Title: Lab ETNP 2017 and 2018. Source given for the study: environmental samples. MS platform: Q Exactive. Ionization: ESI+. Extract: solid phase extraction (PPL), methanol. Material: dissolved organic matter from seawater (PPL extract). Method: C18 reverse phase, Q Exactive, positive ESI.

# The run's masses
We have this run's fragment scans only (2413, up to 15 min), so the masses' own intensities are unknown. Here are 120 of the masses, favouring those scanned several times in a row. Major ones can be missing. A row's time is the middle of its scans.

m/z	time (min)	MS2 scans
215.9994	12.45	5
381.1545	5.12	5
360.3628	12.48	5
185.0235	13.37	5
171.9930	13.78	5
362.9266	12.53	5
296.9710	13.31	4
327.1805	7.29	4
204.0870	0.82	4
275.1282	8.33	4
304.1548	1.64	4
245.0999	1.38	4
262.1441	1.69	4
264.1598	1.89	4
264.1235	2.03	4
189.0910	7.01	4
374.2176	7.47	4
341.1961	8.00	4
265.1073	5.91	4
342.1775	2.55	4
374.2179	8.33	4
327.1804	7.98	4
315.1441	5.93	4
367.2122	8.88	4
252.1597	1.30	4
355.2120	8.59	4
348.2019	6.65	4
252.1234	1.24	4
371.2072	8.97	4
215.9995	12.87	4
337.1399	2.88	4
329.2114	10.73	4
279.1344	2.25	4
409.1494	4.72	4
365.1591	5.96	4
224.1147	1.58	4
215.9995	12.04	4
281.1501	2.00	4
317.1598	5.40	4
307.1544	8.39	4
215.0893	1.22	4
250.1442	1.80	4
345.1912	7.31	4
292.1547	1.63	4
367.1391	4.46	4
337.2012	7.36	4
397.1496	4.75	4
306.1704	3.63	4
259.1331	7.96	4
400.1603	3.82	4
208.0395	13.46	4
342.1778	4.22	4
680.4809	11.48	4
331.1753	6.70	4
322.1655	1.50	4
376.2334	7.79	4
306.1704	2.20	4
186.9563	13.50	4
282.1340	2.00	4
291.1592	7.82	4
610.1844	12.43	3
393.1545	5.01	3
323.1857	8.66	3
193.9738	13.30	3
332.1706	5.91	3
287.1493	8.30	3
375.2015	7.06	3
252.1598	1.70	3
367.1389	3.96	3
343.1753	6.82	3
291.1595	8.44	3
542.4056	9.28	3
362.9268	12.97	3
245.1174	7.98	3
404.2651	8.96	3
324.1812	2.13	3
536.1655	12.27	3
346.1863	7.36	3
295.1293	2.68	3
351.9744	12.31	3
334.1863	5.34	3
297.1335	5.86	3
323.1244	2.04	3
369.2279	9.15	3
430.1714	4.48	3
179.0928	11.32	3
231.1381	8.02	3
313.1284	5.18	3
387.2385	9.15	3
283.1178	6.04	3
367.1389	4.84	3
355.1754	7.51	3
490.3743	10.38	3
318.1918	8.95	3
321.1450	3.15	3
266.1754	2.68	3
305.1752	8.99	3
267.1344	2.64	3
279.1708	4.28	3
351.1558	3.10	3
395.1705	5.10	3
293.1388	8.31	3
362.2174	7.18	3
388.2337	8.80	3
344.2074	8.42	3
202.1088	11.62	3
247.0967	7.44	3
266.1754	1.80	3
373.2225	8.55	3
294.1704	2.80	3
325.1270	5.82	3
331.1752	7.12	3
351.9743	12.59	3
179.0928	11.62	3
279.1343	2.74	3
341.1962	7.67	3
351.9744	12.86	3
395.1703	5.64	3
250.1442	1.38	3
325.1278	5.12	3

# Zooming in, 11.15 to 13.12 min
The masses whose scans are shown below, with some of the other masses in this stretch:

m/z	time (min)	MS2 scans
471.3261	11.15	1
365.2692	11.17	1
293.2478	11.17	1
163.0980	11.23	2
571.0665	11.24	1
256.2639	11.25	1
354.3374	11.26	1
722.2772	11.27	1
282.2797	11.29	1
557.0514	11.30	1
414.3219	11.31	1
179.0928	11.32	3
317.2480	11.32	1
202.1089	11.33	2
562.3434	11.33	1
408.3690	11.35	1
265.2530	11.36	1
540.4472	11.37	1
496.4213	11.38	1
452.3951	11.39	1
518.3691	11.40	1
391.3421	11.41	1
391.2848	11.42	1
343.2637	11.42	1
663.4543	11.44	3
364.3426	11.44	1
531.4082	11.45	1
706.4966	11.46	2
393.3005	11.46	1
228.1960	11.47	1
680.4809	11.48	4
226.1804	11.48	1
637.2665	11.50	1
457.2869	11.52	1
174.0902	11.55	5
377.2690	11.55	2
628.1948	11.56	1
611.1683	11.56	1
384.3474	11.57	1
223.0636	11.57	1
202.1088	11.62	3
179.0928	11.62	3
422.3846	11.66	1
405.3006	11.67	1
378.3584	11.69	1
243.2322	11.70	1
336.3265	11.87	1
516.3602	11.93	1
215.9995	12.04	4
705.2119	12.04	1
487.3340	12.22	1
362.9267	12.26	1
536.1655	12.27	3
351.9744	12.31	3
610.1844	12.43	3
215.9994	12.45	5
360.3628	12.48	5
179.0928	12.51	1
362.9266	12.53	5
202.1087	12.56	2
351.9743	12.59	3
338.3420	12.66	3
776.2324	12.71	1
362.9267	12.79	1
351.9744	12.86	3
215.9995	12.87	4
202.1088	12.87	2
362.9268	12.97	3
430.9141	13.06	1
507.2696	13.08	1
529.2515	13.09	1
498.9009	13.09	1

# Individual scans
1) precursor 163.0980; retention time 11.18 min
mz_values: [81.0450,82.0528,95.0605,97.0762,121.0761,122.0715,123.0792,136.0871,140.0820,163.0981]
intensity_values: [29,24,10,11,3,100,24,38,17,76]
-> Ion formula C8H11N4+; adduct and structure open. Confidence 1.00.
Peaks: 163.0981: C8H11N4+ (precursor); 136.0871: C7H10N3+ (HCN lost); 123.0792: C6H9N3+•; 122.0715: C6H8N3+ (C2H3N lost); 97.0762: C5H9N2+ (C3H2N2 lost); 95.0605: C5H7N2+ (C3H4N2 lost); 81.0450: C4H5N2+ (C4H6N2 lost)

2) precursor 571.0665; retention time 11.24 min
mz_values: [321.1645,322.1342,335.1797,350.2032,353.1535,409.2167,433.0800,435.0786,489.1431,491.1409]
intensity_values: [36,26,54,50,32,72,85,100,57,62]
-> Unknown.

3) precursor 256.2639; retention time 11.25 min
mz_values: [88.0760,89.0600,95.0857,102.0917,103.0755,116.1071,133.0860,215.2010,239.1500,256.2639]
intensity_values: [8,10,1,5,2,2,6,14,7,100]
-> Tentative composition C16H34NO+.

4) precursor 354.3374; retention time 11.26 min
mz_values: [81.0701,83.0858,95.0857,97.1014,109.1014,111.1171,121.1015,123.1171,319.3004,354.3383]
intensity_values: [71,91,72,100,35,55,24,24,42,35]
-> Ion formula C22H44NO2+; adduct and structure open. Confidence 0.96.
Peaks: 354.3383: C22H44NO2+ (precursor); 319.3004: C22H39O+ (H2O + NH3 lost); 123.1171: C9H15+; 121.1015: C9H13+; 111.1171: C8H15+; 109.1014: C8H13+; 97.1014: C7H13+; 95.0857: C7H11+; 83.0858: C6H11+; 81.0701: C6H9+

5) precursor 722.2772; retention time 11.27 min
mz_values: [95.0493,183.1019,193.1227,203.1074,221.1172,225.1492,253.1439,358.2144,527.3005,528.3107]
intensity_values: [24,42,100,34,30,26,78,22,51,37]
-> Small ions: 95.0493 C6H7O+.

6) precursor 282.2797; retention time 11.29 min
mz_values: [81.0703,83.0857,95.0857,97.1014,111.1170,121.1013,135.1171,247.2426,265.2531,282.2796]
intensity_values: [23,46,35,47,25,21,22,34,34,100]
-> Ion formula C18H36NO+; adduct and structure open. Confidence 1.00. Likely class: Fatty Acyls. May be an in-source fragment.
Peaks: 282.2796: C18H36NO+ (precursor); 265.2531: C18H33O+ (NH3 lost); 247.2426: C18H31+ (H2O + NH3 lost); 135.1171: C10H15+; 121.1013: C9H13+; 111.1170: C8H15+; 97.1014: C7H13+; 95.0857: C7H11+; 83.0857: C6H11+; 81.0703: C6H9+

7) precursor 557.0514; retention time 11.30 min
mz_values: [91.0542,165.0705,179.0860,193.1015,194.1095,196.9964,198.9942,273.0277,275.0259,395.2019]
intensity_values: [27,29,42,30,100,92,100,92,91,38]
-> Small ions: 165.0705 C13H9+, 91.0542 C7H7+. Possible markers: 91.0542 (benzyl or tropylium).

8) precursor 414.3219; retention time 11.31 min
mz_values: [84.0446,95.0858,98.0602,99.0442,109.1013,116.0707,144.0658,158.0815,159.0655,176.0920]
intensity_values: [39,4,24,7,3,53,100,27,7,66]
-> C23H44NO5+; most likely C23H43NO5 as [M+H]+. No structure assigned. Confidence 0.99. Likely class: Carboxylic acids and derivatives.
Peaks: 176.0920: C7H14NO4+; 159.0655: C7H11O4+; 158.0815: C7H12NO3+; 144.0658: C6H10NO3+; 116.0707: C5H10NO2+; 99.0442: C5H7O2+; 98.0602: C5H8NO+; 95.0858: C7H11+; 84.0446: C4H6NO+

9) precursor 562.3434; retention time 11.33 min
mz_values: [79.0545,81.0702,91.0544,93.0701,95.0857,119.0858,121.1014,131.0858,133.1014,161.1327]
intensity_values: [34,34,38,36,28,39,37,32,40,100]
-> Small ions: 161.1327 C12H17+, 133.1014 C10H13+, 131.0858 C10H11+, 121.1014 C9H13+, 119.0858 C9H11+, 95.0857 C7H11+, 93.0701 C7H9+, 91.0544 C7H7+, 81.0702 C6H9+, 79.0545 C6H7+. Possible markers: 91.0544 (benzyl or tropylium). Ranked ion formulas (unconfirmed): C24H52NO13+ 0.35; C37H44N3O2+ 0.12.

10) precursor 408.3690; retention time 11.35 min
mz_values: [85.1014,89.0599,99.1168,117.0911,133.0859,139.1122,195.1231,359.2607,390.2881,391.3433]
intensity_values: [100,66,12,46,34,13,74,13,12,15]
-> C22H50NO5+; most likely C22H46O5 as [M+NH4]+. No structure assigned. Confidence 0.96. Likely class: Organooxygen compounds.
Peaks: 391.3433: C22H47O5+ (NH3 lost); 195.1231: C8H19O5+; 139.1122: C9H15O+; 117.0911: C6H13O2+; 99.1168: C7H15+; 85.1014: C6H13+
Chance of each structure for C22H46O5 [M+NH4]+: CCCCCCCCCCOCC(C)OCC(C)OCC(C)OCC(C)O (0.25); 2-[2-[2-(2-tetradecoxyethoxy)ethoxy]ethoxy]ethanol, CCCCCCCCCCCCCCOCCOCCOCCOCCO (0.14); 1-[2-[2-[2-(2-butoxyethoxy)ethoxy]ethoxy]ethoxy]decane, CCCCCCCCCCOCCOCCOCCOCCOCCCC (0.10); something else (0.51)

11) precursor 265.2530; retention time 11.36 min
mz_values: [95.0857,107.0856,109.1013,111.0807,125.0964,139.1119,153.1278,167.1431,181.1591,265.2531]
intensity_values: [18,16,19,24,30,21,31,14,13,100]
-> Ion formula C18H33O+; adduct and structure open. Confidence 1.00.
Peaks: 265.2531: C18H33O+ (precursor); 181.1591: C12H21O+ (C6H12 lost); 167.1431: C11H19O+ (C7H14 lost); 153.1278: C10H17O+; 139.1119: C9H15O+; 125.0964: C8H13O+; 111.0807: C7H11O+; 109.1013: C8H13+; 107.0856: C8H11+; 95.0857: C7H11+

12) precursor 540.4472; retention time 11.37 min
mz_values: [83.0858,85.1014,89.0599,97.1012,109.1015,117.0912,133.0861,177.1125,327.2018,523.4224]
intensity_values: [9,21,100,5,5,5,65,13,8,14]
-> [M+NH4]+ of C28H58O8; a weak lead is CCCCCCCCCCCCCCOCCOCCOCCOCCOCCOCCOCCO or something close to it. Confidence 0.51. Likely class: Organooxygen compounds.
Peaks: 523.4224: C28H59O8+ (NH3 lost); 327.2018: C14H31O8+; 117.0912: C6H13O2+; 109.1015: C8H13+; 97.1012: C7H13+; 85.1014: C6H13+; 83.0858: C6H11+

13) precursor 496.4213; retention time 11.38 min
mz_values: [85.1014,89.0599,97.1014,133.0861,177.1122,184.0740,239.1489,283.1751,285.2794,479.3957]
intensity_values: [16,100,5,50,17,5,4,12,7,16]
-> [M+NH4]+ of C26H54O7; a weak lead is 3,6,9,12,15,18-Hexaoxadotriacontan-1-ol, CCCCCCCCCCCCCCOCCOCCOCCOCCOCCOCCO or something close to it. Confidence 0.59. Likely class: Organooxygen compounds.
Peaks: 479.3957: C26H55O7+ (NH3 lost); 283.1751: C12H27O7+; 97.1014: C7H13+; 85.1014: C6H13+

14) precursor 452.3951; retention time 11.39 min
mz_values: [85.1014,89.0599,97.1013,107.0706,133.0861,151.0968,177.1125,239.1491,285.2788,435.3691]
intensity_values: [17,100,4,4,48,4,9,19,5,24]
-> [M+NH4]+ of C24H50O6; probably CCCCCCCCCCCCCCOCCOCCOCCOCCOCCO or a near isomer. Confidence 0.73. Likely class: Organooxygen compounds.
Peaks: 435.3691: C24H51O6+ (NH3 lost); 239.1491: C10H23O6+; 107.0706: C4H11O3+; 85.1014: C6H13+

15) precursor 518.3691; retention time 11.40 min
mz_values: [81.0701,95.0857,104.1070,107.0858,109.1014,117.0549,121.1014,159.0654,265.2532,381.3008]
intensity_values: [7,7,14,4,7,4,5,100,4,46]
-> C27H52NO8+; most likely C27H48O8 as [M+NH4]+. No structure assigned. Confidence 0.98.
Peaks: 381.3008: C23H41O4+; 265.2532: C18H33O+; 159.0654: C7H11O4+; 121.1014: C9H13+; 109.1014: C8H13+; 95.0857: C7H11+; 81.0701: C6H9+
Chance of each structure for C27H48O8 [M+NH4]+: 2,3-diacetyloxypropyl 12-acetyloxyoctadecanoate, CCCCCCC(CCCCCCCCCCC(=O)OCC(COC(C)=O)OC(C)=O)OC(C)=O (0.45); 1,3-diacetyloxypropan-2-yl 12-acetyloxyoctadecanoate, CCCCCCC(CCCCCCCCCCC(=O)OC(COC(C)=O)COC(C)=O)OC(C)=O (0.07); CCCCCCCC(CCCCCCCCCC(=O)OCC(COC(C)=O)OC(C)=O)OC(C)=O (0.06); 2,3-diacetyloxypropyl 9-acetyloxyoctadecanoate, CCCCCCCCCC(CCCCCCCC(=O)OCC(COC(C)=O)OC(C)=O)OC(C)=O (0.04); 1,3-diacetyloxypropan-2-yl 10-acetyloxyoctadecanoate, CCCCCCCCC(CCCCCCCCC(=O)OC(COC(C)=O)COC(C)=O)OC(C)=O (0.03); something else (0.35)

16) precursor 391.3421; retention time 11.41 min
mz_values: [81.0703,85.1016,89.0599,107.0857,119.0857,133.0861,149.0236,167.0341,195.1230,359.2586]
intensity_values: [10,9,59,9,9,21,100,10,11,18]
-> Appears at about the same time as scan 10, and together they fit one molecule, C22H46O5, as [M+NH4]+ there and [M+H]+ here. That would make the ion C22H47O5+.

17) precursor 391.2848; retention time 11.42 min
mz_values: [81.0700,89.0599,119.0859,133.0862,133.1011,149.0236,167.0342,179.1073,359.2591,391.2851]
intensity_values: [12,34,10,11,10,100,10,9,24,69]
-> C24H39O4+; most likely C24H38O4 as [M+H]+. No structure assigned. Confidence 0.84.
Peaks: 391.2851: C24H39O4+ (precursor); 359.2591: C23H35O3+ (CH4O lost); 179.1073: C11H15O2+; 167.0342: C8H7O4+; 149.0236: C8H5O3+; 133.1011: C10H13+; 119.0859: C9H11+; 81.0700: C6H9+

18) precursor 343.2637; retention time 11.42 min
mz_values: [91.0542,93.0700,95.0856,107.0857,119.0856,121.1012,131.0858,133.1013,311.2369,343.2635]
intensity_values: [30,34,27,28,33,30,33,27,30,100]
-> Probably FA 22:6 methyl ester, C23H34O2, as [M+H]+. Confidence 0.74.
Peaks: 343.2635: C23H35O2+ (precursor); 311.2369: C22H31O+ (CH4O lost); 133.1013: C10H13+; 131.0858: C10H11+; 121.1012: C9H13+; 119.0856: C9H11+; 107.0857: C8H11+; 95.0856: C7H11+; 93.0700: C7H9+; 91.0542: C7H7+

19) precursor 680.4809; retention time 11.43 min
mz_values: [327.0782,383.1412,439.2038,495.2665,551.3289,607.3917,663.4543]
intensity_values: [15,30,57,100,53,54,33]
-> [M+NH4]+ of C42H63O4P, probably Tris(2,4-di-tert-butylphenyl)phosphate, CC(C)(C)c1ccc(OP(=O)(Oc2ccc(C(C)(C)C)cc2C(C)(C)C)Oc2ccc(C(C)(C)C)cc2C(C)(C)C)c(C(C)(C)C)c1. Confidence 0.84. Likely class: Organic phosphoric acids and derivatives.
Peaks: 663.4543: C42H64O4P+ (NH3 lost); 607.3917: C38H56O4P+ (C4H11N lost); 551.3289: C34H48O4P+; 495.2665: C30H40O4P+; 439.2038: C26H32O4P+; 383.1412: C22H24O4P+; 327.0782: C18H16O4P+
Chance of each structure for C42H63O4P [M+NH4]+: Tris(2,4-di-tert-butylphenyl)phosphate, CC(C)(C)c1ccc(OP(=O)(Oc2ccc(C(C)(C)C)cc2C(C)(C)C)Oc2ccc(C(C)(C)C)cc2C(C)(C)C)c(C(C)(C)C)c1 (0.84); something else (0.16)

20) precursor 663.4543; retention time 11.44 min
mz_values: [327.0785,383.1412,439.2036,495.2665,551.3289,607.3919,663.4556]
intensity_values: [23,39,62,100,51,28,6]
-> Comes out with scan 19, and the two masses fit one molecule, C42H63O4P, as [M+NH4]+ there and [M+H]+ here. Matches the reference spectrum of Tris(2,4-di-tert-butylphenyl)phosphate. Formula C42H63O4P, ion [M+H]+, structure CC(C)(C)c1ccc(OP(=O)(Oc2ccc(C(C)(C)C)cc2C(C)(C)C)Oc2ccc(C(C)(C)C)cc2C(C)(C)C)c(C(C)(C)C)c1. Regioisomers cannot be ruled out by MS2. (Organic acids and derivatives > Organic phosphoric acids and derivatives).
Peaks: 663.4556: C42H64O4P+ (precursor); 607.3919: C38H56O4P+ (C4H8 lost); 551.3289: C34H48O4P+; 495.2665: C30H40O4P+; 439.2036: C26H32O4P+; 383.1412: C22H24O4P+

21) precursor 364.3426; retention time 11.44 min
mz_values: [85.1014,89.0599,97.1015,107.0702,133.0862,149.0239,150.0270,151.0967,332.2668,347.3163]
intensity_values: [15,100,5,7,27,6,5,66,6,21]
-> [M+NH4]+ of C20H42O4; a weak lead is 2-[2-(2-tetradecoxyethoxy)ethoxy]ethanol, CCCCCCCCCCCCCCOCCOCCOCCO or something close to it. Confidence 0.61. Likely class: Organooxygen compounds.
Peaks: 347.3163: C20H43O4+ (NH3 lost); 151.0967: C6H15O4+; 107.0702: C4H11O3+; 97.1015: C7H13+; 85.1014: C6H13+

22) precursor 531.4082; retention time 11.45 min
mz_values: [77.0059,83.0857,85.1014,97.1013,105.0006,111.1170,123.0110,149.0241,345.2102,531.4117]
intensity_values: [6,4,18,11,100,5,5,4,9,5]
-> C30H59O5S+; most likely C30H58O5S as [M+H]+. No structure assigned. Confidence 0.96. Likely class: Carboxylic acids and derivatives.
Peaks: 531.4117: C30H59O5S+ (precursor); 345.2102: C18H33O4S+; 123.0110: C3H7O3S+; 111.1170: C8H15+; 105.0006: C3H5O2S+; 97.1013: C7H13+; 85.1014: C6H13+; 83.0857: C6H11+; 77.0059: C2H5OS+
Chance of each structure for C30H58O5S [M+H]+: Didodecyl 3,3'-sulphinylbispropionate, CCCCCCCCCCCCOC(=O)CC[S+]([O-])CCC(=O)OCCCCCCCCCCCC (0.44); CCCCCCCCCCCCOC(=O)CCSCCC(=O)OCCCCCCC(O)CCCCC (0.04); CCCCCCCCCCCCOC(=O)CCSCC(O)C(=O)OCCCCCCCCCCCC (0.03); CCCCCCCCCCCCOC(=O)CCSCCC(=O)OCCCCCCCCCCCCO (in silico) (0.03); something else (0.46)

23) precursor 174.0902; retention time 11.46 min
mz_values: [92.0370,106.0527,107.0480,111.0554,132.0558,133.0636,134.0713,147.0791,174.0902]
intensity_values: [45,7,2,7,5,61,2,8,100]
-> Mass differences fit HCN to 147.0791. Small ions: 132.0558 C7H6N3+.

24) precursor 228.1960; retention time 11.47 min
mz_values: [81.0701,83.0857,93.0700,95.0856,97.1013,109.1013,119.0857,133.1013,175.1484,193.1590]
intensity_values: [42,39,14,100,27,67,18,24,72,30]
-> Ion formula C13H26NO2+; adduct and structure open. Confidence 1.00. Likely class: Fatty Acyls.
Peaks: 193.1590: C13H21O+ (H2O + NH3 lost); 175.1484: C13H19+ (2 H2O + NH3 lost); 133.1013: C10H13+; 119.0857: C9H11+; 109.1013: C8H13+; 97.1013: C7H13+; 95.0856: C7H11+; 93.0700: C7H9+; 83.0857: C6H11+; 81.0701: C6H9+

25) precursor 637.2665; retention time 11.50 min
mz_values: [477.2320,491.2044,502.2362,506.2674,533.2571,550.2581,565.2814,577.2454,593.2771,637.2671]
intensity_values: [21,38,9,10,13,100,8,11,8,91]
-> Mass differences fit C2H4O2 to 577.2454. Ranked ion formulas (unconfirmed): C36H37N4O7+ 0.18.

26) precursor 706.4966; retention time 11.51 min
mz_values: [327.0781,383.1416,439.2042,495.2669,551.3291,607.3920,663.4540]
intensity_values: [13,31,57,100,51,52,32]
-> Ranked ion formulas (unconfirmed): C44H69NO4P+ 0.23.

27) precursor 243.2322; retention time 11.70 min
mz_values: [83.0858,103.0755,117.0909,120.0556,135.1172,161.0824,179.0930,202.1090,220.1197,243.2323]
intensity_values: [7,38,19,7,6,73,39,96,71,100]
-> C15H31O2+; most likely C15H30O2 as [M+H]+. No structure assigned. Much of the strong signal is not assigned to this ion.

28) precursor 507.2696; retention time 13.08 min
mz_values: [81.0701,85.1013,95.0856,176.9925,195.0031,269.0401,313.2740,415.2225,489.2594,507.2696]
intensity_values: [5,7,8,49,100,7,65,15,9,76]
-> Lipid LPG 16:0 (C22H45O9P, [M+Na]+); chains and positions are not fixed. Confidence 0.93.
Peaks: 507.2696: C22H45NaO9P+ (precursor); 489.2594: C22H43NaO8P+ (H2O lost); 415.2225: C19H37NaO6P+ (C3H8O3 lost); 313.2740: C19H37O3+; 269.0401: C6H15NaO8P+; 195.0031: C3H9NaO6P+; 176.9925: C3H7NaO5P+; 95.0856: C7H11+; 85.1013: C6H13+; 81.0701: C6H9+

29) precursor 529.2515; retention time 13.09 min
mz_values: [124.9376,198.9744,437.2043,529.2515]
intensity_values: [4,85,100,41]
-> Elutes with scan 28, and the two masses fit one molecule, C22H45O9P, as [M+Na]+ there and [M+2Na-H]+ here. From this scan alone: Ranked ion formulas (unconfirmed): C23H37N4O10+ 0.19; C23H47O7P2S+ 0.18; C26H38N2NaO8+ 0.10.

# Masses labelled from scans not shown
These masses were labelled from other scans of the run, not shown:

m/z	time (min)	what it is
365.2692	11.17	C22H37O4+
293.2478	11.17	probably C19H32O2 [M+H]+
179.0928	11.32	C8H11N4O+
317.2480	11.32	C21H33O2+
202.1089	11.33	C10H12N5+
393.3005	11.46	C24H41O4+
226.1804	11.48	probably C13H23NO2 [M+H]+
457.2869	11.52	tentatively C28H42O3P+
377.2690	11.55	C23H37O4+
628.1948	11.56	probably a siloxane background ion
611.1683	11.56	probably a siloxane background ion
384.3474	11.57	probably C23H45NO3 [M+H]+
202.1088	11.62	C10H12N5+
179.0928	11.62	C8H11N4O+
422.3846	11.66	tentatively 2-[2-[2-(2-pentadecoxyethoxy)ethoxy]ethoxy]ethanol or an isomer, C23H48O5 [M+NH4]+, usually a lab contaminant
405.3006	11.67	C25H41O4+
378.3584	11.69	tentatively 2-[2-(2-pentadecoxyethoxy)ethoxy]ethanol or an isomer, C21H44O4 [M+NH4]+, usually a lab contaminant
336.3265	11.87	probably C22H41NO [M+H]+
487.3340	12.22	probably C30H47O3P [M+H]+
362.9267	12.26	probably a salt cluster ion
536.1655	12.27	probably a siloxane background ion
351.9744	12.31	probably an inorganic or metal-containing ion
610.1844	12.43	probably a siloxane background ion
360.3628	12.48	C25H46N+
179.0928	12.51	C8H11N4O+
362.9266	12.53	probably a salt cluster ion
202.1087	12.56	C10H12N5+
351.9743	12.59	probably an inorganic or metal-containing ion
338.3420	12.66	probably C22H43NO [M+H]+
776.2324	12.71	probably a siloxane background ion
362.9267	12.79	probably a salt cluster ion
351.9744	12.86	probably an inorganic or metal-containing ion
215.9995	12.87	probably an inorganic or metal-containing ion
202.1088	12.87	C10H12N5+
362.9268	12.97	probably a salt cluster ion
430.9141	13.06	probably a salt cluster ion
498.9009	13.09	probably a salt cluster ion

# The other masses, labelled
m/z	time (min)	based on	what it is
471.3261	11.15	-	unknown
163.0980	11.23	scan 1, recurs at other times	C8H11N4+ (perhaps background, or a peak's tail)
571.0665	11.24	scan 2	unknown
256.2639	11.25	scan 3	tentatively C16H34NO+
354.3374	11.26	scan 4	C22H44NO2+
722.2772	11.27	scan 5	unknown
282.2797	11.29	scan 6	C18H36NO+
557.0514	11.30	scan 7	unknown
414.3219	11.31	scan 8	probably C23H43NO5 [M+H]+
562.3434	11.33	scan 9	unknown
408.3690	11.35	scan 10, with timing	probably [M+NH4]+ of the molecule that gives 391.3421 (C22H46O5)
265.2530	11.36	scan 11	C18H33O+
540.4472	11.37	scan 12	tentatively CCCCCCCCCCCCCCOCCOCCOCCOCCOCCOCCOCCO or an isomer, C28H58O8 [M+NH4]+, usually a lab contaminant
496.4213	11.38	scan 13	tentatively 3,6,9,12,15,18-Hexaoxadotriacontan-1-ol or an isomer, C26H54O7 [M+NH4]+, usually a lab contaminant
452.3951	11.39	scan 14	likely CCCCCCCCCCCCCCOCCOCCOCCOCCOCCO or an isomer, C24H50O6 [M+NH4]+, usually a lab contaminant
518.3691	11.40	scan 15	probably C27H48O8 [M+NH4]+
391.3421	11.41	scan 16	probably C22H46O5 [M+H]+
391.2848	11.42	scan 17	probably C24H38O4 [M+H]+
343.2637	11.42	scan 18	likely FA 22:6 methyl ester, C23H34O2 [M+H]+
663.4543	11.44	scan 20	putatively Tris(2,4-di-tert-butylphenyl)phosphate, C42H63O4P [M+H]+, usually a lab contaminant
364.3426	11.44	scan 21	tentatively 2-[2-(2-tetradecoxyethoxy)ethoxy]ethanol or an isomer, C20H42O4 [M+NH4]+, usually a lab contaminant
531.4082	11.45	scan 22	probably C30H58O5S [M+H]+
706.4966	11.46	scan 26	unknown
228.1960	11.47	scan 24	C13H26NO2+
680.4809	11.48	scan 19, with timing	probably [M+NH4]+ of the molecule that gives 663.4543 (putatively Tris(2,4-di-tert-butylphenyl)phosphate), usually a lab contaminant
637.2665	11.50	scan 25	unknown
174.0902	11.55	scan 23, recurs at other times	unknown (perhaps background, or a peak's tail)
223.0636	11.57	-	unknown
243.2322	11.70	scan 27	probably C15H30O2 [M+H]+ (the spectrum may be mixed)
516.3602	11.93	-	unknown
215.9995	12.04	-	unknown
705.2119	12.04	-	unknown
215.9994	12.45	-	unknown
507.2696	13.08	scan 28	LPG 16:0, C22H45O9P [M+Na]+
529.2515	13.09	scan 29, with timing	probably [M+2Na-H]+ of the molecule that gives 507.2696 (LPG 16:0)

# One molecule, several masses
- At 11.41 min, 2 masses probably come from one molecule, C22H46O5: 391.3421 [M+H]+ and 408.3690 [M+NH4]+.
- At 11.44 min, 2 masses probably come from one molecule, putatively Tris(2,4-di-tert-butylphenyl)phosphate (C42H63O4P), usually a lab contaminant: 663.4543 [M+H]+ and 680.4809 [M+NH4]+.
- At 13.08 min, 2 masses probably come from one molecule, LPG 16:0 (C22H45O9P): 507.2696 [M+Na]+ and 529.2515 [M+2Na-H]+.